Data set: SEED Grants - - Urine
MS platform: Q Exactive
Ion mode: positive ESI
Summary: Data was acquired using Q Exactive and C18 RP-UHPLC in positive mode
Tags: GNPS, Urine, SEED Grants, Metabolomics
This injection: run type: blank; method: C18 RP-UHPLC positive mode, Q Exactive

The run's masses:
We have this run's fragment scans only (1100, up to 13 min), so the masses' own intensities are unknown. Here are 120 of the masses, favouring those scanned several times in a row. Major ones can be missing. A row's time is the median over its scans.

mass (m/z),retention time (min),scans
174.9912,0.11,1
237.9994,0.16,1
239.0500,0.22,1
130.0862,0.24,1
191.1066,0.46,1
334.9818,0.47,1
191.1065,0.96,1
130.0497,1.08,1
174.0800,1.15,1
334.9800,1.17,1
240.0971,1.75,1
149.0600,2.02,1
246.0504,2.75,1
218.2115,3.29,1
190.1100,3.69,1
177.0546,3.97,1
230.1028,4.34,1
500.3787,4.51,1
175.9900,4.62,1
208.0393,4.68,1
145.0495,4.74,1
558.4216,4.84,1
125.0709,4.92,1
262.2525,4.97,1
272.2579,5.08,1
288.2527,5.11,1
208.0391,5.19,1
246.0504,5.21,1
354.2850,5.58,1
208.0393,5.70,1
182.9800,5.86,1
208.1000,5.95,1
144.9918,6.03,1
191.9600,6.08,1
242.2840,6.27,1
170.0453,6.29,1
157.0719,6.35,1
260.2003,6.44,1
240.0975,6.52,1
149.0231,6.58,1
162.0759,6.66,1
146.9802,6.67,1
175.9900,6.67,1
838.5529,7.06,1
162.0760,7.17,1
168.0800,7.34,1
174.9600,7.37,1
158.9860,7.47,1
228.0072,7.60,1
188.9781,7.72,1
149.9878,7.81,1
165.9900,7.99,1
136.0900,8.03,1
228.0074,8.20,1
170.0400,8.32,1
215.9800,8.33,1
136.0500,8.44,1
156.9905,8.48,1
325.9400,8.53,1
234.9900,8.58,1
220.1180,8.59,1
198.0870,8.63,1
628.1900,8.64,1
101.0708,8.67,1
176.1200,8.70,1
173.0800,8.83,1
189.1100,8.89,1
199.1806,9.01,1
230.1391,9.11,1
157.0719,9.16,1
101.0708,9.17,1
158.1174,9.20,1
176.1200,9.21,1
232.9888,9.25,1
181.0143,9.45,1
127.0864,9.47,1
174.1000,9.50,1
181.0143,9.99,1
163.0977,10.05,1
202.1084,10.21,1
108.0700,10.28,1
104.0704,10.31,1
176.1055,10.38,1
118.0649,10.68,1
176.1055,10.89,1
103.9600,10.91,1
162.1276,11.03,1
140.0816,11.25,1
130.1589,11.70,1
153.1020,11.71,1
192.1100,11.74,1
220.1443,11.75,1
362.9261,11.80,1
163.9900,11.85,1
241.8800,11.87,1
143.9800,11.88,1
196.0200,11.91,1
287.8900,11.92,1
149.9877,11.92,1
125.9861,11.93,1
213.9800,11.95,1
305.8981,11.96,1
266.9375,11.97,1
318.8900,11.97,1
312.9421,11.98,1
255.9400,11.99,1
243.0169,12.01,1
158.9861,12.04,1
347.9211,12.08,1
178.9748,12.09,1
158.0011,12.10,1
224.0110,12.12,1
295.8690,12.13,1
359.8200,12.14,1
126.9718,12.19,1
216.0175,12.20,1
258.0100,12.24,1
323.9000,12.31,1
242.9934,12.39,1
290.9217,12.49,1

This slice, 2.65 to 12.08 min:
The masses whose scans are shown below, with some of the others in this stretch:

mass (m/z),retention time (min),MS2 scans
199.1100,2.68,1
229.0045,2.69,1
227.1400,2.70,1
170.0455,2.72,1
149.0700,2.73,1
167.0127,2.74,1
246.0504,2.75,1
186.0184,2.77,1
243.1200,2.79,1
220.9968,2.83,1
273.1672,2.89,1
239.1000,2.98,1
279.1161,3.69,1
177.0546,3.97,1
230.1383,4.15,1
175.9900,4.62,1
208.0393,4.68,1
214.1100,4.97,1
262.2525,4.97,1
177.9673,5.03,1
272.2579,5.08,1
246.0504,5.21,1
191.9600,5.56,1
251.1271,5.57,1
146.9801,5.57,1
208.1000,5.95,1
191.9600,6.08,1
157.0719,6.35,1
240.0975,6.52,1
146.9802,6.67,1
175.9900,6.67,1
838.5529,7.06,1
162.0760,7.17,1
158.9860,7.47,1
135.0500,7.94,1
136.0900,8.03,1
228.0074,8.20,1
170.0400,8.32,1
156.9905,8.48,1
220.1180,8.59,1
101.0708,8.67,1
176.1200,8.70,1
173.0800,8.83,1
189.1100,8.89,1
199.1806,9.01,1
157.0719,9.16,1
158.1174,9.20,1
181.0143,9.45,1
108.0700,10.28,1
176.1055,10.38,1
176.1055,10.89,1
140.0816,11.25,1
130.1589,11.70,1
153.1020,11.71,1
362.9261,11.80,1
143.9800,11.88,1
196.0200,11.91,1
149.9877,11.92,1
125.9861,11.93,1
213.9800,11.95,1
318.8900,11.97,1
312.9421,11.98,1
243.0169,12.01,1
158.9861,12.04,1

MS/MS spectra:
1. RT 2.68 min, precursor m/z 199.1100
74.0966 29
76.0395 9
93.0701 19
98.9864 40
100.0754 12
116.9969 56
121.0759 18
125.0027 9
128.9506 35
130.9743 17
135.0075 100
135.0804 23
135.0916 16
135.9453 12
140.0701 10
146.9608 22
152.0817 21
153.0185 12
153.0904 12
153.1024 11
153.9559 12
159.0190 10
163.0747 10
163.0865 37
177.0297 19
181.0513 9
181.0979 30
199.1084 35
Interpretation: Small ions: 135.0804 C9H11O+, 93.0701 C7H9+, 74.0966 C4H12N+.

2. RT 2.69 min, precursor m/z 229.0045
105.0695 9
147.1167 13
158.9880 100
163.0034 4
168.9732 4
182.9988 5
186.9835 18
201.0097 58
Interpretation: Precursor loses CO to 201.0097.

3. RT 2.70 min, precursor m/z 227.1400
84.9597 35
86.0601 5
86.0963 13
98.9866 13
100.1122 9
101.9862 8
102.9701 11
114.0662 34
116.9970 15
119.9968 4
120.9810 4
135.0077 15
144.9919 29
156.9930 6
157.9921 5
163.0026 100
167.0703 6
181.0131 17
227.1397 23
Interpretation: Small ions: 100.1122 C6H14N+, 86.0963 C5H12N+, 86.0601 C4H8NO+.

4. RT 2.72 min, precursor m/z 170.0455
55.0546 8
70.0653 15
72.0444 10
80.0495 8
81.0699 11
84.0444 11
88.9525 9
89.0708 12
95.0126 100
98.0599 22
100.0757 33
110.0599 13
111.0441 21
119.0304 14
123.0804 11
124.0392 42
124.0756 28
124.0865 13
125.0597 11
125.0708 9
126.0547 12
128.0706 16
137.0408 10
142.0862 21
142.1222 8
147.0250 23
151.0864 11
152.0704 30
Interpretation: Likely N-(2-furoyl)glycine, O=C(O)CNC(=O)c1ccco1 or a close isomer (C7H7NO4, [M+H]+). Confidence 0.74.
Possible structures for C7H7NO4 [M+H]+ (probability):
N-(2-furoyl)glycine, O=C(O)CNC(=O)c1ccco1, p=0.25
something else, p=0.75
Peak assignments:
126.0547 C6H8NO2+ loss of CO2
124.0392 C6H6NO2+ loss of CH2O2
111.0441 C6H7O2+ loss of CHNO2
98.0599 C5H8NO+ loss of C2O3
95.0126 C5H3O2+ loss of C2H5NO2
84.0444 C4H6NO+ loss of C3H2O3
80.0495 C5H6N+ loss of C2H2O4
72.0444 C3H6NO+ loss of C4H2O3
70.0653 C4H8N+ loss of C3O4
55.0546 C4H7+ loss of C3HNO4

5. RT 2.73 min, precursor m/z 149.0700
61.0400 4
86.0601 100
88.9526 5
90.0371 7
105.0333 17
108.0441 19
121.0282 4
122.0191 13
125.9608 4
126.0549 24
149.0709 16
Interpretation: Ion C8H9N2O+, likely [M+H]+ of C8H8N2O; structure open.

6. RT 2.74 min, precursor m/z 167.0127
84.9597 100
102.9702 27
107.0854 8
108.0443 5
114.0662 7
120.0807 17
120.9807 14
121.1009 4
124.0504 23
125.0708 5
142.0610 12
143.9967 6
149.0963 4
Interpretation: Likely inorganic or metal-containing ion. This scan alone may not settle the call. Confidence 0.78.

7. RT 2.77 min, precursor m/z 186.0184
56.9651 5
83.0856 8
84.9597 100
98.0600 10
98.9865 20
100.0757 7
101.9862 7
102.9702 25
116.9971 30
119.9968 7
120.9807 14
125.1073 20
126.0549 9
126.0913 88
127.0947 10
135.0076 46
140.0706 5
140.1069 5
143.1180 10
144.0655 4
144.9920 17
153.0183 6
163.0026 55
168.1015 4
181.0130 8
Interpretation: Not annotated.

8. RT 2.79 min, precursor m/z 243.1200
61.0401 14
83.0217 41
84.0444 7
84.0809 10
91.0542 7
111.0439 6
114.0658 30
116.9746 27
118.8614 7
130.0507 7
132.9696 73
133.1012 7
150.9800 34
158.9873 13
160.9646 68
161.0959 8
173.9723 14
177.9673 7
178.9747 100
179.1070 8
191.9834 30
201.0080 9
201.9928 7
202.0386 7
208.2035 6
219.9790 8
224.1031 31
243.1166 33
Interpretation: Best ion formula, uncertain: C10H20NaO5+. Another ion of the same compound would help confirm this. Much of the strong signal is not assigned to this ion.

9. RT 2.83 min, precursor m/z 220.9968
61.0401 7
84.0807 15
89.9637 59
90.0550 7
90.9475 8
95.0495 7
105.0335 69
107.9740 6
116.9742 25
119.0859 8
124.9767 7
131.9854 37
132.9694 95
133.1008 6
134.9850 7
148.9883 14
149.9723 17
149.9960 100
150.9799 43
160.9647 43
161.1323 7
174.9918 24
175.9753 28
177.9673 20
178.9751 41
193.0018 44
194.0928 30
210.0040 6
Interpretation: Likely inorganic or metal-containing ion. This scan alone may not settle the call. Confidence 0.78.

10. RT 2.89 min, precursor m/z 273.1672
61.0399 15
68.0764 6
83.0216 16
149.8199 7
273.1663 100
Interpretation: Composition C12H26NaO5+; not identified further. Another ion of the same compound would help confirm this.

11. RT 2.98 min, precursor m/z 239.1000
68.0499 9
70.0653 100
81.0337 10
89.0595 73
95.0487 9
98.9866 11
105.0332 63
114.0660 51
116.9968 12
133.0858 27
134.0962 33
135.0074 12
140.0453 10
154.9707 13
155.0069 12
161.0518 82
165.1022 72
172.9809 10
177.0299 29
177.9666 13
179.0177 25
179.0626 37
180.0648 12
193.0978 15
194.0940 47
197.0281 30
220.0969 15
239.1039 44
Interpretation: Small ions: 133.0858 C6H13O3+, 114.0660 C4H8N3O+, 89.0595 C4H9O2+, 81.0337 C5H5O+, 70.0653 C4H8N+, 68.0499 C4H6N+.

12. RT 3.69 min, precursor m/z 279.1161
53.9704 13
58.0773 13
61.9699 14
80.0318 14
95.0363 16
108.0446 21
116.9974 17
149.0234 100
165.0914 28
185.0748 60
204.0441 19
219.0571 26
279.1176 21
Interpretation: Small ions: 165.0914 C10H13O2+, 108.0446 C6H6NO+.

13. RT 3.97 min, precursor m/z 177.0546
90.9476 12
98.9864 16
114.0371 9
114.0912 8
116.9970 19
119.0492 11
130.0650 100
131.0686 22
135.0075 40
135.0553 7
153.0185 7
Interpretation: Best ion formula, uncertain: C10H9O3+. Possibly formed in the source. Much of the strong signal is not assigned to this ion.

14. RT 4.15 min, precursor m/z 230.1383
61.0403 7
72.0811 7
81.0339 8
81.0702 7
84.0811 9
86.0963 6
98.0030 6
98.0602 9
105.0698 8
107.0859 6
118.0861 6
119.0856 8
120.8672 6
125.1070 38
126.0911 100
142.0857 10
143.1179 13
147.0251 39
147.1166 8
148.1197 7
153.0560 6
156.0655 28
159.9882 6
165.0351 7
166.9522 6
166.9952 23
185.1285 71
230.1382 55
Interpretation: Best ion formula, uncertain: C11H20NO4+. This spectrum alone may not be enough to confirm it. Much of the strong signal is not assigned to this ion.

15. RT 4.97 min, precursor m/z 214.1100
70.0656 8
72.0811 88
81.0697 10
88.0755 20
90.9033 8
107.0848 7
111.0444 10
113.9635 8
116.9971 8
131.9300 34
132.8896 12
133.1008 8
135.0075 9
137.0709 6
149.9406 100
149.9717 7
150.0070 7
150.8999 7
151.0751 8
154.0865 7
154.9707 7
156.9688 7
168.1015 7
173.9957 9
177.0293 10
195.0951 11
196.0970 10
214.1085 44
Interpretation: Small ions: 133.1008 C10H13+, 107.0848 C8H11+, 81.0697 C6H9+, 72.0811 C4H10N+, 70.0656 C4H8N+.

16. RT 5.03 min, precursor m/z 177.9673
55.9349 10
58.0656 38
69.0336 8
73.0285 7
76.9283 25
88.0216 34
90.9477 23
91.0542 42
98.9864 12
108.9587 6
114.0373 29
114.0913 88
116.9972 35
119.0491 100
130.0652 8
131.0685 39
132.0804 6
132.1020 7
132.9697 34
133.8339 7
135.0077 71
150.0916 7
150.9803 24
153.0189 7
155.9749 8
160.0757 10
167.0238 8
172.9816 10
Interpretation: Unassigned.

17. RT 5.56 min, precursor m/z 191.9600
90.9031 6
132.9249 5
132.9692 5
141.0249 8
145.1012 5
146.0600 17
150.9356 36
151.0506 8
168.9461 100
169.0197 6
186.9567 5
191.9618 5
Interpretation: Likely inorganic or metal-containing ion. This scan alone may not settle the call. Confidence 0.78.

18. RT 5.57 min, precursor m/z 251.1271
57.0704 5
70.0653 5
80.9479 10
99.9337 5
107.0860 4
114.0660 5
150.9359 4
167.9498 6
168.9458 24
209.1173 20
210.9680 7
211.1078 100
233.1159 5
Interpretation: Best ion formula, uncertain: C14H19O4+. This scan alone may not settle the call. Much of the strong signal is not assigned to this ion.

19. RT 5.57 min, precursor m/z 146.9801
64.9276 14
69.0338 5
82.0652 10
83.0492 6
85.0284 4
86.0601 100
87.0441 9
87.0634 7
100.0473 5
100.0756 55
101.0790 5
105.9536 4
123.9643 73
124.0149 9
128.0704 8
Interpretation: Not annotated.

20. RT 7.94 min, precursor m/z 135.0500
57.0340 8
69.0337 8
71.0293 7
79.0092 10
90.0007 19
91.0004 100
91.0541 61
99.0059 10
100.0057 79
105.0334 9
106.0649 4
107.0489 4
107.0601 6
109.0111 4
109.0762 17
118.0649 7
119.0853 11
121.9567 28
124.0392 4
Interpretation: Not annotated.

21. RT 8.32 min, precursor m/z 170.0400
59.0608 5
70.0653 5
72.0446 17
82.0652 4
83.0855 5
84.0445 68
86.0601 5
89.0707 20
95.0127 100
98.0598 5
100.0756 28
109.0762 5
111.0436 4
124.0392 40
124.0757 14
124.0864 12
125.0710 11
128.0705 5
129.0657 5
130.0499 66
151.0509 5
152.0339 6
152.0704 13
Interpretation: Small ions: 95.0127 C5H3O2+, 84.0445 C4H6NO+.

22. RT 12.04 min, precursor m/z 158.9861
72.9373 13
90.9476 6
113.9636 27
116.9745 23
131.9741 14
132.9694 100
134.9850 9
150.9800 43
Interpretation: Likely inorganic or metal-containing ion. Confidence 0.80.

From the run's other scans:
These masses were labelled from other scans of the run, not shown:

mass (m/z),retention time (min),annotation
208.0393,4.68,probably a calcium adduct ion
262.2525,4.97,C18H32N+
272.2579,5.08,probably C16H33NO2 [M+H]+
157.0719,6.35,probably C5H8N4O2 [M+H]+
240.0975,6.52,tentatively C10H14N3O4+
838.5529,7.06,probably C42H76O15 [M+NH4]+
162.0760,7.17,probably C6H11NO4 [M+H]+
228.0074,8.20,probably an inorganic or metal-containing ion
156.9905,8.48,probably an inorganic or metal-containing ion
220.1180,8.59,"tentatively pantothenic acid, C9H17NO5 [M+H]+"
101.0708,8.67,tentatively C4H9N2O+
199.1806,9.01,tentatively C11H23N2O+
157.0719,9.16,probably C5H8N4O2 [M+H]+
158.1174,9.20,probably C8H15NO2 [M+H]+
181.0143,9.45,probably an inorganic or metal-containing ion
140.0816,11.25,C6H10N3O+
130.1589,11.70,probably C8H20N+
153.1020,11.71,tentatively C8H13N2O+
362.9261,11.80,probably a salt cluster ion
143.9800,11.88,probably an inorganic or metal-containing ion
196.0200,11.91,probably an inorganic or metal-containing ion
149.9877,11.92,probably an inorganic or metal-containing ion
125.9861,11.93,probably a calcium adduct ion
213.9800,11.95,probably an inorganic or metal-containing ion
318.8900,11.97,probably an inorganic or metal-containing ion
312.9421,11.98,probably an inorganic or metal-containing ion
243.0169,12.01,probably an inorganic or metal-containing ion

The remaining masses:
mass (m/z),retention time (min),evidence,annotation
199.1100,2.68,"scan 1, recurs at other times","unlabelled (perhaps background, or a peak's tail)"
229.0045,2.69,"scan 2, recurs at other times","unlabelled (perhaps background, or a peak's tail)"
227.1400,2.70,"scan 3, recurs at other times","unlabelled (perhaps background, or a peak's tail)"
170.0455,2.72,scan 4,"likely N-(2-furoyl)glycine or an isomer, C7H7NO4 [M+H]+"
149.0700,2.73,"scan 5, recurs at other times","probably C8H8N2O [M+H]+ (perhaps background, or a peak's tail)"
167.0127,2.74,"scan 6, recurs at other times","probably an inorganic or metal-containing ion (perhaps background, or a peak's tail)"
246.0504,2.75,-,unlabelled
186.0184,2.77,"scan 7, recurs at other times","unlabelled (perhaps background, or a peak's tail)"
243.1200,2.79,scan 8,tentatively C10H20NaO5+ (the spectrum may be mixed)
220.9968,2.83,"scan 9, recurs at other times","probably an inorganic or metal-containing ion (perhaps background, or a peak's tail)"
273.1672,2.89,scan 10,probably C12H26NaO5+
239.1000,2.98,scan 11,unlabelled
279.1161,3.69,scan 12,unlabelled
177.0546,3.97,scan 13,tentatively C10H9O3+ (the spectrum may be mixed)
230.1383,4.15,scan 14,tentatively C11H20NO4+ (the spectrum may be mixed)
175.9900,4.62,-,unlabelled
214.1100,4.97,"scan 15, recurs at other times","unlabelled (perhaps background, or a peak's tail)"
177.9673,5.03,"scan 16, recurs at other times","unlabelled (perhaps background, or a peak's tail)"
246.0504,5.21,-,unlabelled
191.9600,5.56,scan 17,probably an inorganic or metal-containing ion
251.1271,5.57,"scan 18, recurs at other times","tentatively C14H19O4+ (the spectrum may be mixed) (perhaps background, or a peak's tail)"
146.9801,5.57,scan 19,unlabelled
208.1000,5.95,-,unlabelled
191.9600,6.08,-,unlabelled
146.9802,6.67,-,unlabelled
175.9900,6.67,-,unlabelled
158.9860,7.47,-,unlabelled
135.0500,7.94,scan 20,unlabelled
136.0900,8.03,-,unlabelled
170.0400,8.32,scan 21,unlabelled
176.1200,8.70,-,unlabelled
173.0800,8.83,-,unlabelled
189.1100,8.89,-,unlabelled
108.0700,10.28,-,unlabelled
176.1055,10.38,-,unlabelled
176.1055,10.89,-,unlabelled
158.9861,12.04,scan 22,probably an inorganic or metal-containing ion